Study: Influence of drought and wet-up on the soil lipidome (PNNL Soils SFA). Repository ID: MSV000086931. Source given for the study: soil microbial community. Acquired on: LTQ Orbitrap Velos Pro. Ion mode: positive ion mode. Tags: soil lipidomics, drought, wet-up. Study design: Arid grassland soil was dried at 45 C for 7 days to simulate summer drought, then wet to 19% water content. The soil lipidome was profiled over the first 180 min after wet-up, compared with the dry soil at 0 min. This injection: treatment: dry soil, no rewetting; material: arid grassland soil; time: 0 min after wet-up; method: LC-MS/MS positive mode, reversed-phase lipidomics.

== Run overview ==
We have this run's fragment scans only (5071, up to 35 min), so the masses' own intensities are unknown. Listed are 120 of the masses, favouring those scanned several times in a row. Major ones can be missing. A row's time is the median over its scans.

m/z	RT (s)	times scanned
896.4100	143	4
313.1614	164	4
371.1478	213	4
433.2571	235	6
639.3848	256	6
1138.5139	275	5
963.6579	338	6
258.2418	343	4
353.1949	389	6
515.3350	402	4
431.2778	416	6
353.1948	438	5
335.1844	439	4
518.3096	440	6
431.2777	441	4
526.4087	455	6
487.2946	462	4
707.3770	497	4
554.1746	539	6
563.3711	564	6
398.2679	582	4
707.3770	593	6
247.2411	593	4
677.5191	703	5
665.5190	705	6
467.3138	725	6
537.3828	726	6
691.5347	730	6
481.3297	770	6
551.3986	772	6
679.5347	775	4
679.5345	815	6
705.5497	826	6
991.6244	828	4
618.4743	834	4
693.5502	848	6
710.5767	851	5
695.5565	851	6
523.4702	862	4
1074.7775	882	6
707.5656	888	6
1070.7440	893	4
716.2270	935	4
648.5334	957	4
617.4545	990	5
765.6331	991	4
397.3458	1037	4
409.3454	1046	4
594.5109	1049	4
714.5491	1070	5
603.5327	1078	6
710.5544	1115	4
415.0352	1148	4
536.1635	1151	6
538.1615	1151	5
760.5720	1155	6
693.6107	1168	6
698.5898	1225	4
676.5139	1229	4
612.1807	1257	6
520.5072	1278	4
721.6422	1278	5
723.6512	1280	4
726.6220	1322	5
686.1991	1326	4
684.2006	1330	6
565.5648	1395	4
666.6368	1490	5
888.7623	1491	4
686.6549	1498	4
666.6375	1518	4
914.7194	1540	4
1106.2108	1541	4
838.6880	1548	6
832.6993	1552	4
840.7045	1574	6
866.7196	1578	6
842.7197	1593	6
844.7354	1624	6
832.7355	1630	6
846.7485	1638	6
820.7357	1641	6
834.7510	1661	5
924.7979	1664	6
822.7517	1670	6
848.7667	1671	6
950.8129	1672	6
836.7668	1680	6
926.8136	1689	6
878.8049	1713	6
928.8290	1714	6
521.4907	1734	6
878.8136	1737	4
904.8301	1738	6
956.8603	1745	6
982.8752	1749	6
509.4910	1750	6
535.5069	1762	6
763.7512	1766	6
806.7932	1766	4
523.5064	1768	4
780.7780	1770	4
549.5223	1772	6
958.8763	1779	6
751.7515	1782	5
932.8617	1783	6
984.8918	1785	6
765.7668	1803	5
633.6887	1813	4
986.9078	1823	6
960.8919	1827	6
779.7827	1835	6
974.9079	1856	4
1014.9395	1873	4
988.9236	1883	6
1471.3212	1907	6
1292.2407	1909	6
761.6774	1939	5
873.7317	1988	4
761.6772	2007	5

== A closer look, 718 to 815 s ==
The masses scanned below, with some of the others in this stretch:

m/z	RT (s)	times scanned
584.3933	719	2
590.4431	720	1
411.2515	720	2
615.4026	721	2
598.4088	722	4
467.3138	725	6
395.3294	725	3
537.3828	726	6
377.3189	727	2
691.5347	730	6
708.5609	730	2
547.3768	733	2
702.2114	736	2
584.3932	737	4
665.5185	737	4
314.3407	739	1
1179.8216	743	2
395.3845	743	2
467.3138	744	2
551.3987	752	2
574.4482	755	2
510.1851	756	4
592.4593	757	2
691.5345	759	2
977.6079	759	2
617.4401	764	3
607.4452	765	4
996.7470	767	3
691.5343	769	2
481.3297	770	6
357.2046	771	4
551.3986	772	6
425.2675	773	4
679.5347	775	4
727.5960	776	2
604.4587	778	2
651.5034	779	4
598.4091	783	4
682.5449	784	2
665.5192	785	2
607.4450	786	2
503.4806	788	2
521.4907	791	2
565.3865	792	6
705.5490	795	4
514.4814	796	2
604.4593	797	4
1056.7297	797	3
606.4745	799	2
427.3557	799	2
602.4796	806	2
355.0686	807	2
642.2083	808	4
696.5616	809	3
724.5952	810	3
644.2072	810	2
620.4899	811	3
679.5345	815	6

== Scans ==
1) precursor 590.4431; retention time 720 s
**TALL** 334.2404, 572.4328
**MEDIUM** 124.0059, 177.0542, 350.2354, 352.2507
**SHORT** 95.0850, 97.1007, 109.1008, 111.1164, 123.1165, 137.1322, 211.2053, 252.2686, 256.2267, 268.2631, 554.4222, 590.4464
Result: C32H64NO6S+; most likely C32H63NO6S as [M+H]+. No structure assigned. Likely class: Fatty Acyls.
Candidates for C32H63NO6S [M+H]+, with the chance of each:
CC(C)CCCCCCCCCCCC(O)C(CS(=O)(=O)O)NC(=O)C(=O)CCCCCCCCCCC(C)C: 0.19
CCCCCC=CCCCCCCC(O)C(=O)NC(CS(=O)(=O)O)C(O)CCCCCCCCCCCCCC: 0.09
other: 0.72

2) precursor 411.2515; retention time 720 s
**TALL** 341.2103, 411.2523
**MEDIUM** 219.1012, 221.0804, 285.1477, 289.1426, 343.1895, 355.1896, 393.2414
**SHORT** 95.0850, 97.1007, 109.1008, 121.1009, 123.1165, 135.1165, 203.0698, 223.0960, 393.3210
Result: Composition C26H35O4+; not identified further.

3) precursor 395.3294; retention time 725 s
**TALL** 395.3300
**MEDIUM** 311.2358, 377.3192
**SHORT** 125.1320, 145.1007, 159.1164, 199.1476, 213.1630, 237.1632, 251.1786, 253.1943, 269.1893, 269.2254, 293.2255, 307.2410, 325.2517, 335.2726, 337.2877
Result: Composition C28H43O+; not identified further. Likely class: Steroids and steroid derivatives.

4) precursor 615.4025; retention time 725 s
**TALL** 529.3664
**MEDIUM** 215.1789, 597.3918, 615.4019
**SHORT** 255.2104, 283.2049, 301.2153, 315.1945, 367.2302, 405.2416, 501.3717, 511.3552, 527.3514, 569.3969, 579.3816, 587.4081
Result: C40H55O5+; most likely C40H54O5 as [M+H]+. No structure assigned.

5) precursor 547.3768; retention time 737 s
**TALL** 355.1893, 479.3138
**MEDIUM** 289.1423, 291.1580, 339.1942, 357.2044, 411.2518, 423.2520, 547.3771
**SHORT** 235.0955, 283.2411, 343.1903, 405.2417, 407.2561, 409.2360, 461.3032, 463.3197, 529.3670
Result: Best ion formula, uncertain: C36H51O4+. This ion alone may not settle the call.

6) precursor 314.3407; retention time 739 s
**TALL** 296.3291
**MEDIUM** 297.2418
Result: Composition C20H44NO+; not identified further.
Candidates for C20H43NO [M+H]+, with the chance of each:
Paecilaminol, CCC(C)CC(C)CCCCCCCCCCC(O)C(C)N: 0.22
other: 0.78

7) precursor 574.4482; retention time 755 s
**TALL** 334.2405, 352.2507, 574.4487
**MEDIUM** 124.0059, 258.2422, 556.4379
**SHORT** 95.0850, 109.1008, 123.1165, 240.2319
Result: Composition C32H64NO5S+; not identified further. Likely class: Fatty Acyls.

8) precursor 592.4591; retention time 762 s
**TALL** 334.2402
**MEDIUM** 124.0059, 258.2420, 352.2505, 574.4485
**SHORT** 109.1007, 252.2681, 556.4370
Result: [M+H]+ of C32H65NO6S; a weak lead is CC(C)CCCCCCCCCCCC(O)C(CS(=O)(=O)O)NC(=O)C(O)CCCCCCCCCCC(C)C or something close to it. Likely class: Fatty Acyls.
Candidates for C32H65NO6S [M+H]+, with the chance of each:
CC(C)CCCCCCCCCCCC(O)C(CS(=O)(=O)O)NC(=O)C(O)CCCCCCCCCCC(C)C: 0.40
CCCCCCCCCCCCCCC(O)C(CS(=O)(=O)O)NC(=O)C(O)CCCCCCCCCCCCC: 0.10
other: 0.50

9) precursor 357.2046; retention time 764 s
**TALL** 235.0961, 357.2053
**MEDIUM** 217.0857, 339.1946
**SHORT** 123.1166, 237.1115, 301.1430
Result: Composition C22H29O4+; not identified further. Possibly formed in the source.

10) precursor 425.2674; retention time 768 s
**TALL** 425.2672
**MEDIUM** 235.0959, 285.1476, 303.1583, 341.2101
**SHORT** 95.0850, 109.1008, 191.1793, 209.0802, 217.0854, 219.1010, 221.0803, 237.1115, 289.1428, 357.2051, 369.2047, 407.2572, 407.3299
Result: Best ion formula, uncertain: C27H37O4+.

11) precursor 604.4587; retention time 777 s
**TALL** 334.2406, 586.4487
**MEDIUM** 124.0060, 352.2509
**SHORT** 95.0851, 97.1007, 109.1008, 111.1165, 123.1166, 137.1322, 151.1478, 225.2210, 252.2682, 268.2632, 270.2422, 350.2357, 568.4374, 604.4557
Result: C33H66NO6S+; most likely C33H65NO6S as [M+H]+. No structure assigned. Likely class: Fatty Acyls.
Candidates for C33H65NO6S [M+H]+, with the chance of each:
CCCCCCCCC=CCCCCC(O)C(=O)NC(CS(=O)(=O)O)C(O)CCCCCCCCCCCCCC: 0.12
other: 0.88

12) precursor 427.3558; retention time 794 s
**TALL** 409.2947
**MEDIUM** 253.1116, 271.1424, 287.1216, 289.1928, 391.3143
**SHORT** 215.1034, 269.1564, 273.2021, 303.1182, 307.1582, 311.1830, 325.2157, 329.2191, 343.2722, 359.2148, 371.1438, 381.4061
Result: Composition C29H47O2+; not identified further. A better scan would help confirm this. Much of the strong signal is not assigned to this ion.

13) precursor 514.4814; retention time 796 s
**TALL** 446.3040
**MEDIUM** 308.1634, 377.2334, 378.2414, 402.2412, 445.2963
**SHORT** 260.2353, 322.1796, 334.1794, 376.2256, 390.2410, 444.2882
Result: Best ion formula, uncertain: C31H64NO4+. A better scan would help confirm this. Much of the strong signal is not assigned to this ion.

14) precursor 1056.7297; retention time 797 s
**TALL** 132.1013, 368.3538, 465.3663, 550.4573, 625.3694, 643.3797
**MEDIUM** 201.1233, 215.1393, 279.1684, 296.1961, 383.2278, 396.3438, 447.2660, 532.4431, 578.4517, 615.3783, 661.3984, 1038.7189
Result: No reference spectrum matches. No formula scored well. Neutral losses: H2O to 1038.7189. Fragments with one fitting formula: 132.1013 C6H14NO2+.

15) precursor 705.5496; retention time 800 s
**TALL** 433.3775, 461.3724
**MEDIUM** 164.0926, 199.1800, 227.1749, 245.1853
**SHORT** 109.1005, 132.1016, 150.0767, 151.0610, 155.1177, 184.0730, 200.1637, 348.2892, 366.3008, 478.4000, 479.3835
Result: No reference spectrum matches. No formula scored well. Fragments with one fitting formula: 164.0926 C7H10N5+, 151.0610 C6H7N4O+, 132.1016 C6H14NO2+.

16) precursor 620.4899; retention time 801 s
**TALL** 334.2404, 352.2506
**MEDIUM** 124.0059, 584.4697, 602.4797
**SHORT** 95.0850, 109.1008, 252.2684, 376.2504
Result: [M+H]+ of C34H69NO6S; a weak lead is Sulfobacin A, CC(C)CCCCCCCCCCCC(O)CC(=O)NC(CS(=O)(=O)O)C(O)CCCCCCCCCCCC(C)C or something close to it. Likely class: Fatty Acyls.

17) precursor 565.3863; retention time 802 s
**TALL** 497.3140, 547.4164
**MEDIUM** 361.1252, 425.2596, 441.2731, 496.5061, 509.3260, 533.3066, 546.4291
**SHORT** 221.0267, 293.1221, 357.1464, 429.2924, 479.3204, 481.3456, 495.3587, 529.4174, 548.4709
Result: Best ion formula, uncertain: C36H53O5+. A better scan would help confirm this. Much of the strong signal is not assigned to this ion.

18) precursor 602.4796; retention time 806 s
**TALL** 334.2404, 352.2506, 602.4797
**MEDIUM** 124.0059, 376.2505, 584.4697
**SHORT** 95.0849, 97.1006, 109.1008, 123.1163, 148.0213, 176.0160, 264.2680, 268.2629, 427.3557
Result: Appears at about the same time as scan 16, and together they fit one molecule, C34H69NO6S, as [M+H]+ there and [M+H-H2O]+ here. The ion is then C34H68NO5S+.

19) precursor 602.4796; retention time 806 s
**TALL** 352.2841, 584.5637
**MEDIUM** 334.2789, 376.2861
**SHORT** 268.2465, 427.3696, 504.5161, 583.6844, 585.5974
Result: Elutes with scan 16, and together they fit one molecule, C34H69NO6S, as [M+H]+ there and [M+H-H2O]+ here. So this ion is probably C34H68NO5S+.

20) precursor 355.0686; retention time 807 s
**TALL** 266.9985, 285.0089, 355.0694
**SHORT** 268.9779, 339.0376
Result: Reads as siloxane background ion.

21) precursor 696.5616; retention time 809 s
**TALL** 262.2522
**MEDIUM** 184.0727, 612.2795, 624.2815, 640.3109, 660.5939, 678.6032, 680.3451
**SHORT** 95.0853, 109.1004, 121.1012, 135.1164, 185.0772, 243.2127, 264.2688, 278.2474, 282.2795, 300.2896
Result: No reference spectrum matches. No formula scored well. Fragments with one fitting formula: 135.1164 C10H15+, 95.0853 C7H11+.

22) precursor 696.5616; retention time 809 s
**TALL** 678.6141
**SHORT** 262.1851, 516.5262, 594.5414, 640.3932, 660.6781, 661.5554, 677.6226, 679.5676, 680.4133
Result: Reads as inorganic or metal-containing ion.

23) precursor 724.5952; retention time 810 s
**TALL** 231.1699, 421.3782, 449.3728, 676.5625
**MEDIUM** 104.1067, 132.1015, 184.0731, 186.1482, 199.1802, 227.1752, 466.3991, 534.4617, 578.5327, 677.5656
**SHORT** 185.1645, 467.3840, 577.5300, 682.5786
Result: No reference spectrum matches. No formula scored well. Fragments with one fitting formula: 132.1015 C6H14NO2+, 104.1067 C5H14NO+.

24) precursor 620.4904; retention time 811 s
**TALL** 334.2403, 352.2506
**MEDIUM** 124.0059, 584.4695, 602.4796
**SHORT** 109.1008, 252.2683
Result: [M+H]+ of C34H69NO6S; a weak lead is Sulfobacin A, CC(C)CCCCCCCCCCCC(O)CC(=O)NC(CS(=O)(=O)O)C(O)CCCCCCCCCCCC(C)C or something close to it. Likely class: Fatty Acyls.

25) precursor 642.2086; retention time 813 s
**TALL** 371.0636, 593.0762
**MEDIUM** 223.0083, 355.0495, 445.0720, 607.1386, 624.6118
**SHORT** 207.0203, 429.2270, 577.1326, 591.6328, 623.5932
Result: Reads as siloxane background ion. A better scan would help confirm this.

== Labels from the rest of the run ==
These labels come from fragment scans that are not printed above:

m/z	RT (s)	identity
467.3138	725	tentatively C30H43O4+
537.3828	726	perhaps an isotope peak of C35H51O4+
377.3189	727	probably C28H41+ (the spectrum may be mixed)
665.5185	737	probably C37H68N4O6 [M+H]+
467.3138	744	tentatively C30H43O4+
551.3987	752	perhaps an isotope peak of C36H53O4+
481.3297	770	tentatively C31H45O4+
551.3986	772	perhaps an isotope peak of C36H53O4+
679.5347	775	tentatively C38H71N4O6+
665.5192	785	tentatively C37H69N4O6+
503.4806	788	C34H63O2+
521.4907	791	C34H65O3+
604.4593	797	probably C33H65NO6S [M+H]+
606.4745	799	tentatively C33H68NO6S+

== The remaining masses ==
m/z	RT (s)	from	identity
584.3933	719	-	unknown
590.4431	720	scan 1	probably C32H63NO6S [M+H]+
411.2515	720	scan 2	C26H35O4+
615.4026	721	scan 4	probably C40H54O5 [M+H]+
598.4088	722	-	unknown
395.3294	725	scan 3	C28H43O+
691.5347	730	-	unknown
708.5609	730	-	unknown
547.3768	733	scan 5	tentatively C36H51O4+
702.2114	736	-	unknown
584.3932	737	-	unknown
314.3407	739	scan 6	C20H44NO+
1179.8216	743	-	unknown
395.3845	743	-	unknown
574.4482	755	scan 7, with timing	probably [M+H-H2O]+ of the molecule that gives 592.4593 (C32H65NO6S)
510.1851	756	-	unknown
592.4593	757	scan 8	tentatively CC(C)CCCCCCCCCCCC(O)C(CS(=O)(=O)O)NC(=O)C(O)CCCCCCCCCCC(C)C or an isomer, C32H65NO6S [M+H]+
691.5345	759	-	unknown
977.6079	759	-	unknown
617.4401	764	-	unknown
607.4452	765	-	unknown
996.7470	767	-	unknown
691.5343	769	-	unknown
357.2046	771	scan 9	C22H29O4+
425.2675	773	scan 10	tentatively C27H37O4+
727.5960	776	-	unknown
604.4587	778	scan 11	probably C33H65NO6S [M+H]+
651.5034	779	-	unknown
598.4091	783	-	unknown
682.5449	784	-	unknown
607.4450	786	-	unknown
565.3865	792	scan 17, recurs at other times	tentatively C36H53O5+ (the spectrum may be mixed) (perhaps background, or a peak's tail)
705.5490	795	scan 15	unknown
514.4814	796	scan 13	tentatively C31H64NO4+ (the spectrum may be mixed)
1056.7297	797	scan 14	unknown
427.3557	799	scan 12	probably C29H47O2+ (the spectrum may be mixed)
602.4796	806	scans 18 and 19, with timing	probably [M+H-H2O]+ of the molecule that gives 620.4899 (tentatively Sulfobacin A or an isomer)
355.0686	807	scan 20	probably a siloxane background ion
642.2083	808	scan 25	probably a siloxane background ion
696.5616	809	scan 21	unknown
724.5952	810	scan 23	unknown
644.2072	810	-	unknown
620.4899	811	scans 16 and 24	tentatively Sulfobacin A or an isomer, C34H69NO6S [M+H]+
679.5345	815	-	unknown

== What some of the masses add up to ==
- At 757 s, 2 masses probably come from one molecule, tentatively CC(C)CCCCCCCCCCCC(O)C(CS(=O)(=O)O)NC(=O)C(O)CCCCCCCCCCC(C)C or an isomer (C32H65NO6S): 592.4593 [M+H]+ and 574.4482 [M+H-H2O]+.
- At 811 s, 2 masses probably come from one molecule, tentatively Sulfobacin A or an isomer (C34H69NO6S): 620.4899 [M+H]+ and 602.4796 [M+H-H2O]+.